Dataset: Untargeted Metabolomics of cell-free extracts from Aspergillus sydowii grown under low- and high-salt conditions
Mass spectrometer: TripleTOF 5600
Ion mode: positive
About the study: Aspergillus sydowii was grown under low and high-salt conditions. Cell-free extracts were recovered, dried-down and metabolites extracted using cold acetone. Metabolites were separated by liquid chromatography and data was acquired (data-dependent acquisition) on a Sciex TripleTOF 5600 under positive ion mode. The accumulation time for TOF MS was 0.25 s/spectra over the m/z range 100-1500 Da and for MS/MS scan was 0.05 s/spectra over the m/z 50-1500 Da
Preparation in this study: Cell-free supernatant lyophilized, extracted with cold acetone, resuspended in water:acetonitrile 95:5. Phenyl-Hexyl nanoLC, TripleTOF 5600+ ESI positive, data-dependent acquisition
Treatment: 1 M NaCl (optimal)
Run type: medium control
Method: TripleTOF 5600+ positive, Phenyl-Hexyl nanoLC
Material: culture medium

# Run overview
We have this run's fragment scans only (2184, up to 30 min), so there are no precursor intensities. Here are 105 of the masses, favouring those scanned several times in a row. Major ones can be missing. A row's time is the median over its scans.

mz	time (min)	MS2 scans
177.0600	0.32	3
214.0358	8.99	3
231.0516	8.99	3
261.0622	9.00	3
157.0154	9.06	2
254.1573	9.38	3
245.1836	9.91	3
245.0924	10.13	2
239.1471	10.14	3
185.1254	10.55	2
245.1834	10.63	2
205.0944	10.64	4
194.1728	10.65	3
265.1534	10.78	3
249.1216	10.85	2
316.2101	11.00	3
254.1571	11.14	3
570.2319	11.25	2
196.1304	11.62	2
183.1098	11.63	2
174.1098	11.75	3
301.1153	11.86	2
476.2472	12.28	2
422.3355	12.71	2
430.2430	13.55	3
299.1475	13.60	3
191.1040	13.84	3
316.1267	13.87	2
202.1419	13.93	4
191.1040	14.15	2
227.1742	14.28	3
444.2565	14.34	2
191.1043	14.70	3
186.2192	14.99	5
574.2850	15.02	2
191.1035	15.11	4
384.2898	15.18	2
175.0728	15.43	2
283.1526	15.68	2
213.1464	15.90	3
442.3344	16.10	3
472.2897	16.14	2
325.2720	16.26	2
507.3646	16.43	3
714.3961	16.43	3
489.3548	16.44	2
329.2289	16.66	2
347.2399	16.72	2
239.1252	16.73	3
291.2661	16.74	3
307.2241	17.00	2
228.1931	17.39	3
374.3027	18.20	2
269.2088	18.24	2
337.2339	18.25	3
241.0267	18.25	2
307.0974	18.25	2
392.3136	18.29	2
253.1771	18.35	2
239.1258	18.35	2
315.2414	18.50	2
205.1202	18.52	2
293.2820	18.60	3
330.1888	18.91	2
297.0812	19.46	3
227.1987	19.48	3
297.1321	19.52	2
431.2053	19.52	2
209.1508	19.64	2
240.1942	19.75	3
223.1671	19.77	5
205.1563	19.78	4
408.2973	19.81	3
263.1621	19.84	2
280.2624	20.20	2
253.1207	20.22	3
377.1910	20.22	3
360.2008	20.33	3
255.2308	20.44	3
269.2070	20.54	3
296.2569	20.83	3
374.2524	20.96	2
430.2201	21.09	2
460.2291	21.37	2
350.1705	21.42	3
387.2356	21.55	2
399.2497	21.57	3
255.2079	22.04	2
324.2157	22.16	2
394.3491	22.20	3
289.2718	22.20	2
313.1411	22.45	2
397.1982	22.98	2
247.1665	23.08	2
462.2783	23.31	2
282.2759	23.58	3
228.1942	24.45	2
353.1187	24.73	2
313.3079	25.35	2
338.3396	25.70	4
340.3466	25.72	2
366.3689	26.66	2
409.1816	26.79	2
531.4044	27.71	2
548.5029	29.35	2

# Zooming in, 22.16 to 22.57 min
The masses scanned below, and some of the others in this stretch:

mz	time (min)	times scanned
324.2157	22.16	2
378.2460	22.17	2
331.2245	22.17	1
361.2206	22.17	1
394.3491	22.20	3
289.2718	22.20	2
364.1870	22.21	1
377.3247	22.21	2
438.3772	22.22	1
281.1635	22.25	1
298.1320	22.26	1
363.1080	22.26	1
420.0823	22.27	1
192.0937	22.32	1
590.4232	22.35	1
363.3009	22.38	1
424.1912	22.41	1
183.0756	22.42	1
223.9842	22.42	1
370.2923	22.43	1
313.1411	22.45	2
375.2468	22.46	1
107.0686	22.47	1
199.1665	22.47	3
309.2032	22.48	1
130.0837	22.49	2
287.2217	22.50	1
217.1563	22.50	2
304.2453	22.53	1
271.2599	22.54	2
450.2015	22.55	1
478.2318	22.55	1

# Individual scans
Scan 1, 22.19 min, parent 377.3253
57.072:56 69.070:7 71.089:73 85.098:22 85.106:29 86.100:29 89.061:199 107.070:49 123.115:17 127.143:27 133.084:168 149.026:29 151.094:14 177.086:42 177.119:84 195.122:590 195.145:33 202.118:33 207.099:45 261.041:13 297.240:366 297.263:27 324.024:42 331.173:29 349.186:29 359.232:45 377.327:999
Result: Ion formula probably C21H45O5+. A better scan would help confirm this. Estimated probability 0.78.
Chance of each structure for C21H44O5 [M+H]+:
- 32% 2-[2-[2-(2-tridecoxyethoxy)ethoxy]ethoxy]ethanol, CCCCCCCCCCCCCOCCOCCOCCOCCO
- 68% not listed
Assigned peaks:
- 107.070 = C4H11O3+
- 195.122 = C8H19O5+
- 377.327 = precursor

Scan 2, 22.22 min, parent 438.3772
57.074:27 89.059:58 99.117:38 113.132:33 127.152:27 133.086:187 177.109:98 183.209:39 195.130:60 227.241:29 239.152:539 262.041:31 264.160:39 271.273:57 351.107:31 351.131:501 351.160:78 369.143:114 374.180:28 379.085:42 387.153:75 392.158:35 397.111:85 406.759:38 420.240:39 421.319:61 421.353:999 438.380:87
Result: Ion C23H52NO6+, likely [M+NH4]+ of C23H48O6; structure open. Estimated probability 0.86. Likely class: Organooxygen compounds. A better scan would help confirm this.
Assigned peaks:
- 421.353 = C23H49O6+
- 438.380 = precursor

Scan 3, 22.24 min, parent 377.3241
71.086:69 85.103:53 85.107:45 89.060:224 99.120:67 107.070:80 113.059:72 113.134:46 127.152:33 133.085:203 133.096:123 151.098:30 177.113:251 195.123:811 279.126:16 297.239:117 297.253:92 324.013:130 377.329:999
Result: Ion C21H45O5+, likely [M+H]+ of C21H44O5; structure open. Estimated probability 0.94. Likely class: Organooxygen compounds.
Chance of each structure for C21H44O5 [M+H]+:
- 43% 2-[2-[2-(2-tridecoxyethoxy)ethoxy]ethoxy]ethanol, CCCCCCCCCCCCCOCCOCCOCCOCCO
- 5% 2-[2-[2-[2-(11-methyldodecoxy)ethoxy]ethoxy]ethoxy]ethanol, CC(C)CCCCCCCCCCOCCOCCOCCOCCO
- 52% not listed
Assigned peaks:
- 71.086 = C5H11+
- 85.103 = C6H13+
- 107.070 = C4H11O3+
- 113.059 = C6H9O2+
- 113.134 = C8H17+
- 195.123 = C8H19O5+
- 377.329 = precursor

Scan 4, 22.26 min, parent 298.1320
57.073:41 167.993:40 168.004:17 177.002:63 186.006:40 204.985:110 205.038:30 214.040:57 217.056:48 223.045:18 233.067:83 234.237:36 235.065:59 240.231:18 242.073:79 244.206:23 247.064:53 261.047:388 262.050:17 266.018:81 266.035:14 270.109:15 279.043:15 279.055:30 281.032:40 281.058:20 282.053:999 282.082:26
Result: Reads as metal adduct ion. Estimated probability 0.53.

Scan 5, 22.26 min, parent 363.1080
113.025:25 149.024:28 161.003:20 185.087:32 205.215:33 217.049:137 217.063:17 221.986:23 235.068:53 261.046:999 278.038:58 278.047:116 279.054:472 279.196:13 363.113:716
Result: Candidate ion formulas, none certain: C18H20ClN2O4+ 0.09.

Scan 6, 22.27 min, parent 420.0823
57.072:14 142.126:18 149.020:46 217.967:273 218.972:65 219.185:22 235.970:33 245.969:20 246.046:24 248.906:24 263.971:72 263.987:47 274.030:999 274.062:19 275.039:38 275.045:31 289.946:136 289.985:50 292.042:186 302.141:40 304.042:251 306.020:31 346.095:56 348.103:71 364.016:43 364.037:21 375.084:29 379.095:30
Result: Candidate ion formulas, none certain: C17H23KN3O3S2+ 0.64. If right, neutral C17H23N3O3S2, [M+K]+. If C17H23KN3O3S2+: peaks explained: 364.016 C13H15KN3O3S2+, 348.103 C16H23KNO3S+, 289.985 C10H9KN3OS2+, 289.946 C9H5KN3O2S2+, 217.967 C8H5KNO2S+, 149.020 C4H9N2S2+.

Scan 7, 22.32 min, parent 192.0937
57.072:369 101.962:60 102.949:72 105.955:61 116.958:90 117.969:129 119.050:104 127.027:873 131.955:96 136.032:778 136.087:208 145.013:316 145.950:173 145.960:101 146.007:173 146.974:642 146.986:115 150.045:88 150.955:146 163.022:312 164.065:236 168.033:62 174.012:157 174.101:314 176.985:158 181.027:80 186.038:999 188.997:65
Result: Neutral losses: C2H4 to 164.065, C4H8 to 136.032.

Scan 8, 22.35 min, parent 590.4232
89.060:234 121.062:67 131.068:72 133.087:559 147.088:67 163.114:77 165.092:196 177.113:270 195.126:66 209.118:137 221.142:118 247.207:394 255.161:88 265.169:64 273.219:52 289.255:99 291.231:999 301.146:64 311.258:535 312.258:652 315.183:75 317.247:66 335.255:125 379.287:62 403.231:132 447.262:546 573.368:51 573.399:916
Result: [M+NH4]+ of C31H56O9; a weak lead is CCCCCCCCCc1ccc(OCCOCCOCCOCCOCCOCCOCCOCCO)cc1 or something close to it. Estimated probability 0.52.
Chance of each structure for C31H56O9 [M+NH4]+:
- 43% CCCCCCCCCc1ccc(OCCOCCOCCOCCOCCOCCOCCOCCO)cc1
- 11% CCCCCCC(C)(C)c1ccc(OCCOCCOCCOCCOCCOCCOCCOCCO)cc1
- 4% CCCCC(CCCC)c1ccc(OCCOCCOCCOCCOCCOCCOCCOCCO)cc1
- 4% CCC(C)CCC(CC)c1ccc(OCCOCCOCCOCCOCCOCCOCCOCCO)cc1
- 38% not listed
Assigned peaks:
- 165.092 = C10H13O2+
- 209.118 = C12H17O3+
- 247.207 = C17H27O+
- 255.161 = C14H23O4+
- 289.255 = C20H33O+
- 291.231 = C19H31O2+
- 301.146 = C18H21O4+
- 311.258 = C19H35O3+
- 315.183 = C16H27O6+
- 317.247 = C21H33O2+
- 403.231 = C20H35O8+
- 447.262 = C22H39O9+
- 573.399 = C31H57O9+

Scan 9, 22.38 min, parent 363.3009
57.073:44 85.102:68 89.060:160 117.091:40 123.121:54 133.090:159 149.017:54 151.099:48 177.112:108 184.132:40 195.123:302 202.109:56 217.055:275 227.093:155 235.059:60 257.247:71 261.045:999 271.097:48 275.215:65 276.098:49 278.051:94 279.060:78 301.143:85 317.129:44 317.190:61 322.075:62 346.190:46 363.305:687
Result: Low-mass fragments fit 89.060 C4H9O2+, 85.102 C6H13+.

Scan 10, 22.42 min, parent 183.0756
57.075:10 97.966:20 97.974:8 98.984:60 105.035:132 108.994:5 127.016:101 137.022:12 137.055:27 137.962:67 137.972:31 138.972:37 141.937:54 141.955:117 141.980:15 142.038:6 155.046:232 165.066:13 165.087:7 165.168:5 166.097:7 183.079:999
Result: Neutral losses: C2H4 to 155.046, C4H8 to 127.016.

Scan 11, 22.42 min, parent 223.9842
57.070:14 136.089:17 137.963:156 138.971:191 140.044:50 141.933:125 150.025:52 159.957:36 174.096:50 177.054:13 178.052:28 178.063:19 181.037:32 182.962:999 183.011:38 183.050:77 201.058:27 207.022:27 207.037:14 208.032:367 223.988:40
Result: Reads as inorganic or metal-containing ion. Estimated probability 0.80.

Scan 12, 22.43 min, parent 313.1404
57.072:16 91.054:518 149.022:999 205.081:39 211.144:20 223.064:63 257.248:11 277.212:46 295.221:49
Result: The ion is C19H21O4+. A better scan would help confirm this.

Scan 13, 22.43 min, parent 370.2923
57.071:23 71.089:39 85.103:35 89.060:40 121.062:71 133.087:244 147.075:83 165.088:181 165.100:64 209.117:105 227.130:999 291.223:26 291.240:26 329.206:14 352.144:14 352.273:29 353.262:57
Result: Ion C21H40NO4+, likely [M+NH4]+ of C21H36O4; structure open. Estimated probability 0.94. Likely class: Phenol ethers.
Chance of each structure for C21H36O4 [M+NH4]+:
- 29% CCCCCCC(C)(C)c1ccc(OCCOCCOCCO)cc1
- 71% not listed
Assigned peaks:
- 227.130 = C12H19O4+

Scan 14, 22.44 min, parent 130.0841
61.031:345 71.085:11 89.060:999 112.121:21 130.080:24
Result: The ion is C6H12NO2+. Estimated probability 1.00.
Assigned peaks:
- 89.060 = C4H9O2+

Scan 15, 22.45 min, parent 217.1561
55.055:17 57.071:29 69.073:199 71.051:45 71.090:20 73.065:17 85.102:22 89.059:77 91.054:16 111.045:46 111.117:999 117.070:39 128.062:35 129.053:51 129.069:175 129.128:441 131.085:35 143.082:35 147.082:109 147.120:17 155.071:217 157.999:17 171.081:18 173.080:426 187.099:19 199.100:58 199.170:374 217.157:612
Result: Ion formula probably C15H21O+. A better scan would help confirm this. Estimated probability 0.73.
Assigned peaks:
- 111.117 = C8H15+
- 129.069 = C10H9+
- 129.128 = C8H17O+
- 147.082 = C10H11O+
- 217.157 = precursor

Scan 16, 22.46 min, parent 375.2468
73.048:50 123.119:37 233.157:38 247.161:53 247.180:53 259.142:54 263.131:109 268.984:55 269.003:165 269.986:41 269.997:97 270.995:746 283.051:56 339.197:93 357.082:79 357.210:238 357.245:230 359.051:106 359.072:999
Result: Comes out with scan 13, and together they fit one molecule, C21H36O4, as [M+NH4]+ there and [M+Na]+ here. So this ion is probably C21H36NaO4+.

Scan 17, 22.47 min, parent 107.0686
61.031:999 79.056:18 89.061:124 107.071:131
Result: Ion C4H11O3+, likely [M+H]+ of C4H10O3; structure open. Much of the strong signal is not assigned to this ion.

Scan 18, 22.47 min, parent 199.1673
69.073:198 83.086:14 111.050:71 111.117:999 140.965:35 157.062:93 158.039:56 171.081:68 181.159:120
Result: The ion is C12H23O2+. Estimated probability 0.92.
Assigned peaks:
- 111.117 = C8H15+
- 181.159 = C12H21O+

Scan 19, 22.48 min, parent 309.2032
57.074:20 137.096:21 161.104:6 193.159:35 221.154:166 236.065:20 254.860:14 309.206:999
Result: [M+Na]+ of C16H30O4; best candidate, uncertain: 2,2,4-Trimethyl-1,3-pentadienol diisobutyrate, CC(C)C(=O)OCC(C)(C)C(OC(=O)C(C)C)C(C)C. A better scan would help confirm this. Estimated probability 0.55.
Chance of each structure for C16H30O4 [M+Na]+:
- 55% 2,2,4-Trimethyl-1,3-pentadienol diisobutyrate, CC(C)C(=O)OCC(C)(C)C(OC(=O)C(C)C)C(C)C
- 8% 2,4,4-trimethylpentane-1,3-diyl bis(2-methylpropanoate), CC(C)C(=O)OCC(C)C(OC(=O)C(C)C)C(C)(C)C
- 37% not listed
Assigned peaks:
- 193.159 = C13H21O+
- 309.206 = precursor

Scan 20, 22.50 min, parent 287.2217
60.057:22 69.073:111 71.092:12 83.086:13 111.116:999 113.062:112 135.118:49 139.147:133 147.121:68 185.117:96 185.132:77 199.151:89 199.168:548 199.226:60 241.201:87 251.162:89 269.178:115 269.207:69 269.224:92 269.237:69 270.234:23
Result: [M+H]+ of C16H30O4; best candidate, uncertain: 2,2,4-Trimethyl-1,3-pentadienol diisobutyrate, CC(C)C(=O)OCC(C)(C)C(OC(=O)C(C)C)C(C)C. Estimated probability 0.64.
Chance of each structure for C16H30O4 [M+H]+:
- 64% 2,2,4-Trimethyl-1,3-pentadienol diisobutyrate, CC(C)C(=O)OCC(C)(C)C(OC(=O)C(C)C)C(C)C
- 6% 2,4,4-trimethylpentane-1,3-diyl bis(2-methylpropanoate), CC(C)C(=O)OCC(C)C(OC(=O)C(C)C)C(C)(C)C
- 4% (3-butanoyloxy-2,2,4-trimethylpentyl) butanoate, CCCC(=O)OCC(C)(C)C(OC(=O)CCC)C(C)C
- 26% not listed
Assigned peaks:
- 111.116 = C8H15+
- 135.118 = C10H15+
- 139.147 = C10H19+
- 185.117 = C10H17O3+
- 185.132 = C14H17+
- 199.151 = C15H19+
- 199.168 = C12H23O2+

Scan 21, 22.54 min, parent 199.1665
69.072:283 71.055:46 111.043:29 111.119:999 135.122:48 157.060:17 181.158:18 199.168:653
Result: The ion is C12H23O2+. Estimated probability 0.92.
Assigned peaks:
- 69.072 = C5H9+
- 111.119 = C8H15+
- 199.168 = precursor

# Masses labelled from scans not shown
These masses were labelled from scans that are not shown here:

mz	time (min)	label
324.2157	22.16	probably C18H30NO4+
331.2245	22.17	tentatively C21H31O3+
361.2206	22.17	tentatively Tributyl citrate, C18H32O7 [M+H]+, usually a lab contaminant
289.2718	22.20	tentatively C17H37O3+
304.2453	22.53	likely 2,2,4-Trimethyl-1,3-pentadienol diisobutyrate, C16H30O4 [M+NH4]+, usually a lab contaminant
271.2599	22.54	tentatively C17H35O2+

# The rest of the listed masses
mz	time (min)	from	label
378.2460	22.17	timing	probably [M+NH4]+ of the molecule that gives 361.2206 (tentatively Tributyl citrate), usually a lab contaminant
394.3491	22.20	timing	probably [M+NH4]+ of the molecule that gives 377.3247 (C21H44O5)
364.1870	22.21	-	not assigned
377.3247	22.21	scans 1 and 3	probably C21H44O5 [M+H]+
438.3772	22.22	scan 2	probably C23H48O6 [M+NH4]+
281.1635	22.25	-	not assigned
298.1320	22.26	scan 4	probably a metal adduct ion
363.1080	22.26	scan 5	not assigned
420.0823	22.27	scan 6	not assigned
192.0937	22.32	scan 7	not assigned
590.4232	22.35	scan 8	tentatively CCCCCCCCCc1ccc(OCCOCCOCCOCCOCCOCCOCCOCCO)cc1 or an isomer, C31H56O9 [M+NH4]+, usually a lab contaminant
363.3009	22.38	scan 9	not assigned
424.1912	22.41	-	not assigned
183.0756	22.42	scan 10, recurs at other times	not assigned (perhaps background, or a peak's tail)
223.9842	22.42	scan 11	probably an inorganic or metal-containing ion
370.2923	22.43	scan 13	probably C21H36O4 [M+NH4]+
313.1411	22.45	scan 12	probably C19H21O4+
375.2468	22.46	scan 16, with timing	probably [M+Na]+ of the molecule that gives 370.2923 (C21H36O4)
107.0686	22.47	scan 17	probably C4H10O3 [M+H]+ (the spectrum may be mixed)
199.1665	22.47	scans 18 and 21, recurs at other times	C12H23O2+ (perhaps background, or a peak's tail)
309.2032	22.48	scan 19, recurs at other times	tentatively 2,2,4-Trimethyl-1,3-pentadienol diisobutyrate, C16H30O4 [M+Na]+, usually a lab contaminant (perhaps background, or a peak's tail)
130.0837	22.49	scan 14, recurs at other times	C6H12NO2+ (perhaps background, or a peak's tail)
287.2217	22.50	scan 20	tentatively 2,2,4-Trimethyl-1,3-pentadienol diisobutyrate, C16H30O4 [M+H]+, usually a lab contaminant
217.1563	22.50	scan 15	tentatively C15H21O+
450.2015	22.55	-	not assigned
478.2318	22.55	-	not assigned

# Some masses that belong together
- At 22.17 min, 2 masses probably come from one molecule, tentatively Tributyl citrate (C18H32O7), usually a lab contaminant: 361.2206 [M+H]+ and 378.2460 [M+NH4]+.
- At 22.21 min, 2 masses probably come from one molecule, C21H44O5: 377.3247 [M+H]+ and 394.3491 [M+NH4]+.
- At 22.43 min, 2 masses probably come from one molecule, C21H36O4: 370.2923 [M+NH4]+ and 375.2468 [M+Na]+.